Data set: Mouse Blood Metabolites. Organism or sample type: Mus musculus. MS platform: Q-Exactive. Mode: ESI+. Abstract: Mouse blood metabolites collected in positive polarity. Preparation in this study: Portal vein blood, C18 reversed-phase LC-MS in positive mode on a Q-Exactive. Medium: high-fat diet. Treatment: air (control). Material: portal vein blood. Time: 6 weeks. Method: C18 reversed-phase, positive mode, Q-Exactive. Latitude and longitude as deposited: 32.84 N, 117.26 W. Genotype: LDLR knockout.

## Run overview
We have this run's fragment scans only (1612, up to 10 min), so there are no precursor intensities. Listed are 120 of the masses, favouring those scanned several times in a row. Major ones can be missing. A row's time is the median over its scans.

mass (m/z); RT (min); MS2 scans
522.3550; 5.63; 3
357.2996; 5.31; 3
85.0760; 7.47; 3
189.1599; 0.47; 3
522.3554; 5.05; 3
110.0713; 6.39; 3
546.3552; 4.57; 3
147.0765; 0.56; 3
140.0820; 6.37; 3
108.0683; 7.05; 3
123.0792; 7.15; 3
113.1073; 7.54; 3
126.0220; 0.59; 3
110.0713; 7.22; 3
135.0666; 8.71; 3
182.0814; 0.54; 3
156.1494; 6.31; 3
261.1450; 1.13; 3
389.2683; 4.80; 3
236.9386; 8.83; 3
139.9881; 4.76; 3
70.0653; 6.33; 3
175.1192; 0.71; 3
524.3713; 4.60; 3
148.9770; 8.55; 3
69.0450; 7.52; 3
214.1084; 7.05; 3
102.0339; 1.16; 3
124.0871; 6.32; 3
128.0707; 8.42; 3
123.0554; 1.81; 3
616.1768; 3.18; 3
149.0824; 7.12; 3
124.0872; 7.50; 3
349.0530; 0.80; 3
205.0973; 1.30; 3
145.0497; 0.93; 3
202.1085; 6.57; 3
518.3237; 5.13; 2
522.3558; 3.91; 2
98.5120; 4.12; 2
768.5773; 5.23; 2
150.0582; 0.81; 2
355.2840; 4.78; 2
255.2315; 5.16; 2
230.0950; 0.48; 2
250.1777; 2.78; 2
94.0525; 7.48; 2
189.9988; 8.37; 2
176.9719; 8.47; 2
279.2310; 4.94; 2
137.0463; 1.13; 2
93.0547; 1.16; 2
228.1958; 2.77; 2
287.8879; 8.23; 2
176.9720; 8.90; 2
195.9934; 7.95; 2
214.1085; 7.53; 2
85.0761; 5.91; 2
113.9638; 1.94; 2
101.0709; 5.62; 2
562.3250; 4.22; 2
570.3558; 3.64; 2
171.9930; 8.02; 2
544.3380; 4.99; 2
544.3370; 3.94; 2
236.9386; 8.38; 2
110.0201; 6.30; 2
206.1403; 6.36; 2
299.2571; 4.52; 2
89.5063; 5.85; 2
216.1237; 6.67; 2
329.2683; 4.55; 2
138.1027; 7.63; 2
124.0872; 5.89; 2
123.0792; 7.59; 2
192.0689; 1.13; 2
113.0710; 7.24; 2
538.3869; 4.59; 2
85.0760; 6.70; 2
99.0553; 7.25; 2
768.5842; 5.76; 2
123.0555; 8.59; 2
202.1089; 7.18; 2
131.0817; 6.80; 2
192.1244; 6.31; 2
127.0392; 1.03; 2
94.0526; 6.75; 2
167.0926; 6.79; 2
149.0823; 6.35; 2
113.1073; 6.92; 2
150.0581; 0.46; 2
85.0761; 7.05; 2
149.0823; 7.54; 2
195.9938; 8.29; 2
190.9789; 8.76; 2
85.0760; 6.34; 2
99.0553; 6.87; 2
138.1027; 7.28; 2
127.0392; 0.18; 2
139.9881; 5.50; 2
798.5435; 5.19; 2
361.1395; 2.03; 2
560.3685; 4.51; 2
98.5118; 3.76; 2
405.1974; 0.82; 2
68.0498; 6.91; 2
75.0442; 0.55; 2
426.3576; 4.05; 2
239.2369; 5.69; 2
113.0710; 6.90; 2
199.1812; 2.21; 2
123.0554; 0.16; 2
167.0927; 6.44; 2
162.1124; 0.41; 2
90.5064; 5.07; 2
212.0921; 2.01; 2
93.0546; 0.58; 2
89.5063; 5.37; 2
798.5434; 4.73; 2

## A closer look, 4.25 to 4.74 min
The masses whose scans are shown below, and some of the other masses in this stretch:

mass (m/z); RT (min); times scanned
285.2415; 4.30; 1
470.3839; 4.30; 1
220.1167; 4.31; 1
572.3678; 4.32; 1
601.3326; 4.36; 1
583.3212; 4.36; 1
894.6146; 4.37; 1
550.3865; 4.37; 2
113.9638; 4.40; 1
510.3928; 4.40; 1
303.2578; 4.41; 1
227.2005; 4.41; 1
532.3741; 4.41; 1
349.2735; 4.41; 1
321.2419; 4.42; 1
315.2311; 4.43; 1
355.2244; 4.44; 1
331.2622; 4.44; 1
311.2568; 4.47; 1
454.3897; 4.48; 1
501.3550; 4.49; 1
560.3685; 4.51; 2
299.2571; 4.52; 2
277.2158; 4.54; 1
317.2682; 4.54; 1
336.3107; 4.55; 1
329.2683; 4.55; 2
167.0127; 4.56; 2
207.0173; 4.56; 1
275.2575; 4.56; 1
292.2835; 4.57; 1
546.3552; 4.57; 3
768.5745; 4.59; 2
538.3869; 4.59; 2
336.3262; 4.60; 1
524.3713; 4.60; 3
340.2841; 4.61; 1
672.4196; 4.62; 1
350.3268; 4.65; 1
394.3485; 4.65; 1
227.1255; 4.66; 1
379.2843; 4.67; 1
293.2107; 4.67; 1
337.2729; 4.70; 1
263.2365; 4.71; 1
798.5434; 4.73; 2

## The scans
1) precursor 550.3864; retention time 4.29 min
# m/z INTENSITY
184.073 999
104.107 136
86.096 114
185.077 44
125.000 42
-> Level 3: LPC 20:1 | C28H56NO7P | [M+H]+.
Peak assignments: 184.073 C5H15NO4P+ | 125.000 C2H6O4P+ | 104.107 C5H14NO+ | 86.096 C5H12N+

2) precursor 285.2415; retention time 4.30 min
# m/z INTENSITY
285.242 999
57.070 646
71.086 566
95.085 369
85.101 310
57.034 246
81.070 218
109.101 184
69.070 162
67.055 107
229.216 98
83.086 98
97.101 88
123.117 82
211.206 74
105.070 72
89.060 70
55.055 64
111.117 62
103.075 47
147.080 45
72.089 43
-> Lipid MG 14:0 (C17H34O4, [M+H-H2O]+), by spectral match. The spectrum gives chain length, not branching or attachment site.
Peak assignments: 285.242 C17H33O3+ precursor | 229.216 C14H29O2+ (C3H4O lost) | 211.206 C14H27O+ (C3H6O2 lost) | 123.117 C9H15+ (C8H18O3 lost) | 111.117 C8H15+ (C9H18O3 lost) | 109.101 C8H13+ (C9H20O3 lost) | 103.075 C5H11O2+ (C12H22O lost) | 97.101 C7H13+ (C10H20O3 lost) | 95.085 C7H11+ (C10H22O3 lost) | 85.101 C6H13+ | 83.086 C6H11+ | 81.070 C6H9+ | 71.086 C5H11+ | 69.070 C5H9+ | 67.055 C5H7+ | 57.070 C4H9+ | 57.034 C3H5O+ | 55.055 C4H7+

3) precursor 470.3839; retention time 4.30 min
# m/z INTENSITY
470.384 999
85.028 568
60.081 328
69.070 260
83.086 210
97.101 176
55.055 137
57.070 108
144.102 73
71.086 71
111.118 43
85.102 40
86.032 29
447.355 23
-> acylcarnitine; CAR 20:1;O; C27H51NO5; [M+H]+.
Peak assignments: 470.384 C27H52NO5+ precursor | 144.102 C7H14NO2+ | 97.101 C7H13+ | 85.102 C6H13+ | 85.028 C4H5O2+ | 83.086 C6H11+ | 71.086 C5H11+ | 69.070 C5H9+ | 60.081 C3H10N+ | 57.070 C4H9+ | 55.055 C4H7+

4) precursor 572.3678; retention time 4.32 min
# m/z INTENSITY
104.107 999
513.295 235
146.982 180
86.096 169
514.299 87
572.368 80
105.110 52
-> Comes out with scan 1, and the two masses fit one molecule, C28H56NO7P, as [M+H]+ there and [M+Na]+ here. So this ion is probably C28H56NNaO7P+.
Peak assignments: 572.368 C28H56NNaO7P+ precursor | 513.295 C25H47NaO7P+ (C3H9N lost) | 146.982 C2H5NaO4P+ | 104.107 C5H14NO+ | 86.096 C5H12N+

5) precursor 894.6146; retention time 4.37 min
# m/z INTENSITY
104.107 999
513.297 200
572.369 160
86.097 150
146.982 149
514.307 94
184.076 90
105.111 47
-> Low-mass fragments fit 104.107 C5H14NO+, 86.097 C5H12N+.

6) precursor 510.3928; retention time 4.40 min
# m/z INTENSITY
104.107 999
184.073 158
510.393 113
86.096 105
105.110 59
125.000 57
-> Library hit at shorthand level: LPC O-18:0 | C26H56NO6P | [M+H]+.
Peak assignments: 510.393 C26H57NO6P+ precursor | 184.073 C5H15NO4P+ | 125.000 C2H6O4P+ | 104.107 C5H14NO+ | 86.096 C5H12N+

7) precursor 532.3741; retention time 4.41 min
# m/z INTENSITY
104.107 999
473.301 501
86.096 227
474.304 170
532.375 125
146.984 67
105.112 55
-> Elutes with scan 6, and the two masses fit one molecule, C26H56NO6P, as [M+H]+ there and [M+Na]+ here. Lipid LPC O-18:0 (C26H56NO6P, [M+Na]+), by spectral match. The spectrum gives chain length, not branching or attachment site.
Peak assignments: 532.375 C26H56NNaO6P+ precursor | 473.301 C23H47NaO6P+ (C3H9N lost) | 146.984 C4H4O4P+ | 104.107 C5H14NO+ | 86.096 C5H12N+

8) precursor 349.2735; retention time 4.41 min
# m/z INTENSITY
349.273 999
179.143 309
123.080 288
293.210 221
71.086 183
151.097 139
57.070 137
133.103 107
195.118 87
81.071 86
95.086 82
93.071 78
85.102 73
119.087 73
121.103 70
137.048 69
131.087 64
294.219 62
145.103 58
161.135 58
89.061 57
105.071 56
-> Ion formula C22H37O3+; adduct and structure open. (p = 0.97).
Peak assignments: 349.273 C22H37O3+ precursor | 294.219 C18H30O3+• | 293.210 C18H29O3+ (C4H8 lost) | 179.143 C12H19O+ (C10H18O2 lost) | 123.080 C8H11O+ | 95.086 C7H11+ | 93.071 C7H9+ | 85.102 C6H13+ | 81.071 C6H9+ | 71.086 C5H11+ | 57.070 C4H9+

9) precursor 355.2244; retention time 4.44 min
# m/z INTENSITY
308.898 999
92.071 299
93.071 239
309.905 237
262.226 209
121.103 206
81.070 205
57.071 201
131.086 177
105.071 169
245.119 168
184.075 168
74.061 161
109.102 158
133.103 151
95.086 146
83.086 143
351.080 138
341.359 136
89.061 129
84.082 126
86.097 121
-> Low-mass fragments fit 131.086 C10H11+, 105.071 C8H9+, 95.086 C7H11+, 93.071 C7H9+, 92.071 C3H10NO2+, 89.061 C4H9O2+, 86.097 C5H12N+, 84.082 C5H10N+, 83.086 C6H11+, 81.070 C6H9+, 74.061 C3H8NO+, 57.071 C4H9+.

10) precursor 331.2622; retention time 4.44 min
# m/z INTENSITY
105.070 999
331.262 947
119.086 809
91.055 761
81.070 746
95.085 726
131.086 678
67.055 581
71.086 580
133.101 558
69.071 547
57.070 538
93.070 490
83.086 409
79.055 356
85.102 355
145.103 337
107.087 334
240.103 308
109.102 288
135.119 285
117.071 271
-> Ion formula C22H35O2+; adduct and structure open. (p = 1.00).
Peak assignments: 331.262 C22H35O2+ precursor | 133.101 C10H13+ (C12H22O2 lost) | 131.086 C10H11+ | 119.086 C9H11+ | 105.070 C8H9+ | 95.085 C7H11+ | 93.070 C7H9+ | 91.055 C7H7+ | 85.102 C6H13+ | 83.086 C6H11+ | 81.070 C6H9+ | 79.055 C6H7+ | 71.086 C5H11+ | 69.071 C5H9+ | 67.055 C5H7+ | 57.070 C4H9+

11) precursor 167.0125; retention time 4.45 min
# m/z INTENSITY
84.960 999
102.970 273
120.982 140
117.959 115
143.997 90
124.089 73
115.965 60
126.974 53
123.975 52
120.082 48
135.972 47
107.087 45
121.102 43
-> Likely inorganic or metal-containing ion. (p = 0.80)

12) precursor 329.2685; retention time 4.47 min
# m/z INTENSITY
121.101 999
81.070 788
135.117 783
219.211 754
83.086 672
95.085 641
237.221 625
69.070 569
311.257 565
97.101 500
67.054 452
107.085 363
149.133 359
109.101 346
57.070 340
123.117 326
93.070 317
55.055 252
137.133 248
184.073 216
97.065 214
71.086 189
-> Likely formula C19H36O4 ([M+H]+, ion C19H37O4+). (p = 0.97).
Peak assignments: 311.257 C19H35O3+ (H2O lost) | 237.221 C16H29O+ (C3H8O3 lost) | 219.211 C16H27+ | 149.133 C11H17+ | 137.133 C10H17+ (C9H20O4 lost) | 135.117 C10H15+ | 123.117 C9H15+ | 121.101 C9H13+ | 109.101 C8H13+ | 107.085 C8H11+ | 97.101 C7H13+ | 97.065 C6H9O+ | 95.085 C7H11+ | 93.070 C7H9+ | 83.086 C6H11+ | 81.070 C6H9+ | 71.086 C5H11+ | 69.070 C5H9+ | 67.054 C5H7+ | 57.070 C4H9+ | 55.055 C4H7+

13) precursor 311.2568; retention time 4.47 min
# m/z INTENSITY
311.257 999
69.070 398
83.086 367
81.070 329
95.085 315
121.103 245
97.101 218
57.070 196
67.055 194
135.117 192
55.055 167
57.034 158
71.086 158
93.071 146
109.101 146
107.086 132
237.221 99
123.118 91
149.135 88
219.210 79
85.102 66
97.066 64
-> Elutes with scan 12, and the two masses fit one molecule, C19H36O4, as [M+H]+ there and [M+H-H2O]+ here. The ion is then C19H35O3+.
Peak assignments: 311.257 C19H35O3+ precursor | 237.221 C16H29O+ (C3H6O2 lost) | 219.210 C16H27+ (C3H8O3 lost) | 135.117 C10H15+ (C9H20O3 lost) | 109.101 C8H13+ | 107.086 C8H11+ | 97.101 C7H13+ | 97.066 C6H9O+ | 95.085 C7H11+ | 93.071 C7H9+ | 85.102 C6H13+ | 83.086 C6H11+ | 81.070 C6H9+ | 71.086 C5H11+ | 69.070 C5H9+ | 67.055 C5H7+ | 57.070 C4H9+ | 57.034 C3H5O+ | 55.055 C4H7+

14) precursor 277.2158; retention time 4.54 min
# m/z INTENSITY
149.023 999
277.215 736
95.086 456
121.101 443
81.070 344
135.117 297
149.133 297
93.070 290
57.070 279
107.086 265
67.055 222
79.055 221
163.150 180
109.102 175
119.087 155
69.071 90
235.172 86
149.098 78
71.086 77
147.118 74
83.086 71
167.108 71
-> Ion formula C18H29O2+; adduct and structure open. (p = 1.00).
Peak assignments: 277.215 C18H29O2+ precursor | 167.108 C10H15O2+ (C8H14 lost) | 149.133 C11H17+ (C7H12O2 lost) | 135.117 C10H15+ (C8H14O2 lost) | 121.101 C9H13+ (C9H16O2 lost) | 119.087 C9H11+ (C9H18O2 lost) | 109.102 C8H13+ (C10H16O2 lost) | 107.086 C8H11+ (C10H18O2 lost) | 95.086 C7H11+ (C11H18O2 lost) | 93.070 C7H9+ (C11H20O2 lost) | 83.086 C6H11+ (C12H18O2 lost) | 81.070 C6H9+ (C12H20O2 lost) | 79.055 C6H7+ (C12H22O2 lost) | 71.086 C5H11+ | 69.071 C5H9+ | 67.055 C5H7+ | 57.070 C4H9+

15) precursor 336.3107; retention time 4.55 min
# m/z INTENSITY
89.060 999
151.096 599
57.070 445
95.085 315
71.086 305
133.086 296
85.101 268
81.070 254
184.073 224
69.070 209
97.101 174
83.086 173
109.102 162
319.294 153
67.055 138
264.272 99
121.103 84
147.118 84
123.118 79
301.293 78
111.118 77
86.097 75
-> [M+NH4]+ of C18H38O4; probably Triethylene Glycol Monododecyl Ether, CCCCCCCCCCCCOCCOCCOCCO or a near isomer. (p = 0.74).
Peak assignments: 151.096 C6H15O4+ (C12H27N lost) | 97.101 C7H13+ | 95.085 C7H11+ | 85.101 C6H13+ | 83.086 C6H11+ | 81.070 C6H9+ | 71.086 C5H11+ | 69.070 C5H9+ | 67.055 C5H7+ | 57.070 C4H9+

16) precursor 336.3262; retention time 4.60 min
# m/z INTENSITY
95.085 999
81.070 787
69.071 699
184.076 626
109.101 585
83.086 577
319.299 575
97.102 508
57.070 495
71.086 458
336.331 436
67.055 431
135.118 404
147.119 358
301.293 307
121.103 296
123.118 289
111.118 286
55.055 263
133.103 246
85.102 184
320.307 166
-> Losses from the precursor: NH3 to 319.299. Ranked ion formulas (unconfirmed): C22H42NO+, score 0.91. The first would be C22H41NO as [M+H]+. If C22H42NO+: fragment formulas: 319.299 C22H39O+, 111.118 C8H15+, 109.101 C8H13+, 97.102 C7H13+, 95.085 C7H11+, 85.102 C6H13+, 83.086 C6H11+, 81.070 C6H9+, 71.086 C5H11+, 69.071 C5H9+, 67.055 C5H7+, 57.070 C4H9+, 55.055 C4H7+.

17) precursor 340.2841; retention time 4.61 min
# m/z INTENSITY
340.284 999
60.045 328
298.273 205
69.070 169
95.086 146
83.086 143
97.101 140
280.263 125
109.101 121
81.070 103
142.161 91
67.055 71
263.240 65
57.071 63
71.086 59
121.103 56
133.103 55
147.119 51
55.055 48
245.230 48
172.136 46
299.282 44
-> Ion formula C20H38NO3+; adduct and structure open. (p = 1.00).
Peak assignments: 340.284 C20H38NO3+ precursor | 298.273 C18H36NO2+ (C2H2O lost) | 280.263 C18H34NO+ (C2H4O2 lost) | 109.101 C8H13+ | 97.101 C7H13+ | 95.086 C7H11+ | 83.086 C6H11+ | 81.070 C6H9+ | 71.086 C5H11+ | 69.070 C5H9+ | 67.055 C5H7+ | 60.045 C2H6NO+ | 57.071 C4H9+ | 55.055 C4H7+

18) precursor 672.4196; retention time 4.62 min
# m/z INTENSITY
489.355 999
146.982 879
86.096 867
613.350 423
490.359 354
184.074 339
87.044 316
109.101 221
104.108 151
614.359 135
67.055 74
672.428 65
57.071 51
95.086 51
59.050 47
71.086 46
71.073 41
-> [M+Na]+ of PC 25:1;O, C33H64NO9P. (p = 0.94).
Peak assignments: 672.428 C33H64NNaO9P+ precursor | 613.350 C30H55NaO9P+ (C3H9N lost) | 146.982 C2H5NaO4P+ | 109.101 C8H13+ | 95.086 C7H11+ | 87.044 C4H7O2+ | 86.096 C5H12N+ | 71.086 C5H11+ | 67.055 C5H7+ | 59.050 C3H7O+ | 57.071 C4H9+

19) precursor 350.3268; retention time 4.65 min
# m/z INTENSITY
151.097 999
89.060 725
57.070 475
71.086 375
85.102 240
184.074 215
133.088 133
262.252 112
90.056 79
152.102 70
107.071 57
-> [M+NH4]+ of C19H40O4; a weak lead is 2-[2-(2-tridecoxyethoxy)ethoxy]ethanol, CCCCCCCCCCCCCOCCOCCOCCO or something close to it. (p = 0.57).
Peak assignments: 262.252 C18H32N+ | 151.097 C6H15O4+ (C13H29N lost) | 107.071 C4H11O3+ | 85.102 C6H13+ | 71.086 C5H11+ | 57.070 C4H9+

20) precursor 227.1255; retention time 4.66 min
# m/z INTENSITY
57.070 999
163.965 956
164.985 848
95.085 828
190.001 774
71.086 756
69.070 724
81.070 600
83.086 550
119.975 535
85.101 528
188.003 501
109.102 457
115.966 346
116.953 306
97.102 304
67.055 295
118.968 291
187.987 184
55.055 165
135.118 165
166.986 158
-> Best ion formula, uncertain: C10H20NaO4+. The call may need more than this one scan.

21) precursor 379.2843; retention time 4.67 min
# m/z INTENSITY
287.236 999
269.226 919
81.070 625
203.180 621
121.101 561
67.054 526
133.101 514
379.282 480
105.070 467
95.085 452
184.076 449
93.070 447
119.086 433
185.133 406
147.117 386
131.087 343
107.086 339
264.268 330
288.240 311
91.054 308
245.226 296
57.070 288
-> Ion C23H39O4+; neutral C23H38O4, RDBE 5; structure open.
Peak assignments: 379.282 C23H39O4+ precursor | 287.236 C20H31O+ (C3H8O3 lost) | 269.226 C20H29+ | 245.226 C18H29+ (C5H10O4 lost) | 203.180 C15H23+ (C8H16O4 lost) | 185.133 C14H17+ | 147.117 C11H15+ | 133.101 C10H13+ | 121.101 C9H13+ | 119.086 C9H11+ | 107.086 C8H11+ | 105.070 C8H9+ | 95.085 C7H11+ | 93.070 C7H9+ | 91.054 C7H7+ | 81.070 C6H9+ | 67.054 C5H7+ | 57.070 C4H9+

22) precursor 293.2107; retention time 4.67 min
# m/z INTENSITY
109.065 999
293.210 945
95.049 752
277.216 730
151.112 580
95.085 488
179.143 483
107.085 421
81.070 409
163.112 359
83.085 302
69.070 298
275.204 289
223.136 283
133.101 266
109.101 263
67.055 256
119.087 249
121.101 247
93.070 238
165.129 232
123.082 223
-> Ion formula C18H29O3+; adduct and structure open. (p = 1.00).
Peak assignments: 293.210 C18H29O3+ precursor | 179.143 C12H19O+ (C6H10O2 lost) | 163.112 C11H15O+ (C7H14O2 lost) | 151.112 C10H15O+ (C8H14O2 lost) | 133.101 C10H13+ (C8H16O3 lost) | 121.101 C9H13+ (C9H16O3 lost) | 109.101 C8H13+ (C10H16O3 lost) | 109.065 C7H9O+ (C11H20O2 lost) | 107.085 C8H11+ (C10H18O3 lost) | 95.085 C7H11+ (C11H18O3 lost) | 95.049 C6H7O+ (C12H22O2 lost) | 93.070 C7H9+ | 83.085 C6H11+ | 81.070 C6H9+ | 69.070 C5H9+ | 67.055 C5H7+

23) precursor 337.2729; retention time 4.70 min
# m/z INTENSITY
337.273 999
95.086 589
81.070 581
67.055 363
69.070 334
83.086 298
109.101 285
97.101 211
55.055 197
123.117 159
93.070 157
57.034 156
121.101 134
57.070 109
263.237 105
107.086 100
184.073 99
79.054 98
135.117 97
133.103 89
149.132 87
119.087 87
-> [M+H-H2O]+ of MG 18:2, C21H38O4. (p = 0.90).
Peak assignments: 337.273 C21H37O3+ precursor | 263.237 C18H31O+ (C3H6O2 lost) | 149.132 C11H17+ (C10H20O3 lost) | 135.117 C10H15+ | 123.117 C9H15+ | 121.101 C9H13+ | 109.101 C8H13+ | 107.086 C8H11+ | 97.101 C7H13+ | 95.086 C7H11+ | 93.070 C7H9+ | 83.086 C6H11+ | 81.070 C6H9+ | 79.054 C6H7+ | 69.070 C5H9+ | 67.055 C5H7+ | 57.070 C4H9+ | 57.034 C3H5O+ | 55.055 C4H7+

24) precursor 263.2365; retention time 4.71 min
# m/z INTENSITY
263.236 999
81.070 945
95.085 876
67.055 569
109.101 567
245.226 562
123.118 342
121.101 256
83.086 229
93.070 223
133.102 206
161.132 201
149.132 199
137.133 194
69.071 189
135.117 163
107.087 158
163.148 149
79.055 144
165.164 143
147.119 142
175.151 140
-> Ion formula C18H31O+; adduct and structure open. (p = 1.00).
Peak assignments: 263.236 C18H31O+ precursor | 245.226 C18H29+ (H2O lost) | 165.164 C12H21+ (C6H10O lost) | 163.148 C12H19+ (C6H12O lost) | 161.132 C12H17+ (C6H14O lost) | 149.132 C11H17+ (C7H14O lost) | 137.133 C10H17+ (C8H14O lost) | 135.117 C10H15+ (C8H16O lost) | 133.102 C10H13+ (C8H18O lost) | 121.101 C9H13+ (C9H18O lost) | 109.101 C8H13+ (C10H18O lost) | 95.085 C7H11+ (C11H20O lost) | 93.070 C7H9+ (C11H22O lost) | 83.086 C6H11+ (C12H20O lost) | 81.070 C6H9+ (C12H22O lost) | 79.055 C6H7+ (C12H24O lost) | 69.071 C5H9+ (C13H22O lost) | 67.055 C5H7+ (C13H24O lost)

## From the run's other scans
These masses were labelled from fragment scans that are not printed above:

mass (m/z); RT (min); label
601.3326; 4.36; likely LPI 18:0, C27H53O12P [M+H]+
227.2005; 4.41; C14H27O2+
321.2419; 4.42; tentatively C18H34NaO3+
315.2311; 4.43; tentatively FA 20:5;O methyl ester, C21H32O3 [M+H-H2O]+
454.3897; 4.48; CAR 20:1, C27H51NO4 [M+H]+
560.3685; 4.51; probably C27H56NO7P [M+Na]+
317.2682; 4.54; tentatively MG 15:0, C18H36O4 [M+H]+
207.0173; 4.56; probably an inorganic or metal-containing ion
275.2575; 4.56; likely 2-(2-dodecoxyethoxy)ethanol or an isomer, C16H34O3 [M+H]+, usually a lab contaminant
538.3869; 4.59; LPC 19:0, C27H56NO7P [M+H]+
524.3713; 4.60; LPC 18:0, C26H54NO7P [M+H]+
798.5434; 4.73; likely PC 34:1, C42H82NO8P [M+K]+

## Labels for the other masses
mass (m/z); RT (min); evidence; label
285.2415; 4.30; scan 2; putatively MG 14:0, C17H34O4 [M+H-H2O]+
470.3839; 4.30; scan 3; CAR 20:1;O, C27H51NO5 [M+H]+
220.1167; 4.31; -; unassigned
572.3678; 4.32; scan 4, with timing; probably [M+Na]+ of the molecule that gives 550.3865 (LPC 20:1)
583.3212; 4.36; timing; probably [M+H-H2O]+ of the molecule that gives 601.3326 (likely LPI 18:0)
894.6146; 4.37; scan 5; unassigned
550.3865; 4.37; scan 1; LPC 20:1, C28H56NO7P [M+H]+
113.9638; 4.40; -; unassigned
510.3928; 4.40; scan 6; putatively LPC O-18:0, C26H56NO6P [M+H]+
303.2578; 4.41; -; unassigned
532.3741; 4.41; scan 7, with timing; probably [M+Na]+ of the molecule that gives 510.3928 (putatively LPC O-18:0)
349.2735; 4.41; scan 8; C22H37O3+
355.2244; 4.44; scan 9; unassigned
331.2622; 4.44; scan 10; C22H35O2+
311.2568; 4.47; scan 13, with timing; probably [M+H-H2O]+ of the molecule that gives 329.2683 (C19H36O4)
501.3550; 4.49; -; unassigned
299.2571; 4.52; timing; probably [M+H-H2O]+ of the molecule that gives 317.2682 (tentatively MG 15:0)
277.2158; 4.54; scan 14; C18H29O2+
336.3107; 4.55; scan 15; likely Triethylene Glycol Monododecyl Ether or an isomer, C18H38O4 [M+NH4]+, usually a lab contaminant
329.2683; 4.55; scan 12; probably C19H36O4 [M+H]+
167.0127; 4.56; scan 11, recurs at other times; probably an inorganic or metal-containing ion (perhaps background, or a peak's tail)
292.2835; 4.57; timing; probably [M+NH4]+ of the molecule that gives 275.2575 (likely 2-(2-dodecoxyethoxy)ethanol or an isomer), usually a lab contaminant
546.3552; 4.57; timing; probably [M+Na]+ of the molecule that gives 524.3713 (LPC 18:0)
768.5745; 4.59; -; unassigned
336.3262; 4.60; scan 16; unassigned
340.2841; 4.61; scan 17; C20H38NO3+
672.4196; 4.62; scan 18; PC 25:1;O, C33H64NO9P [M+Na]+
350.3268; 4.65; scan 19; tentatively 2-[2-(2-tridecoxyethoxy)ethoxy]ethanol or an isomer, C19H40O4 [M+NH4]+, usually a lab contaminant
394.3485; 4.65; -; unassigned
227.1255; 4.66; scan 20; tentatively C10H20NaO4+
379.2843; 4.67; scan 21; C23H39O4+
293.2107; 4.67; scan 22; C18H29O3+
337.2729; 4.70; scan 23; MG 18:2, C21H38O4 [M+H-H2O]+
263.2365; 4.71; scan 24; C18H31O+

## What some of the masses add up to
- At 4.36 min, 2 masses probably come from one molecule, likely LPI 18:0 (C27H53O12P): 601.3326 [M+H]+ and 583.3212 [M+H-H2O]+.
- At 4.37 min, 2 masses probably come from one molecule, LPC 20:1 (C28H56NO7P): 550.3865 [M+H]+ and 572.3678 [M+Na]+.
- At 4.40 min, 2 masses probably come from one molecule, putatively LPC O-18:0 (C26H56NO6P): 510.3928 [M+H]+ and 532.3741 [M+Na]+.
- At 4.54 min, 2 masses probably come from one molecule, tentatively MG 15:0 (C18H36O4): 317.2682 [M+H]+ and 299.2571 [M+H-H2O]+.
- At 4.55 min, 2 masses probably come from one molecule, C19H36O4: 329.2683 [M+H]+ and 311.2568 [M+H-H2O]+.
- At 4.56 min, 2 masses probably come from one molecule, likely 2-(2-dodecoxyethoxy)ethanol or an isomer (C16H34O3), usually a lab contaminant: 275.2575 [M+H]+ and 292.2835 [M+NH4]+.
- At 4.60 min, 2 masses probably come from one molecule, LPC 18:0 (C26H54NO7P): 524.3713 [M+H]+ and 546.3552 [M+Na]+.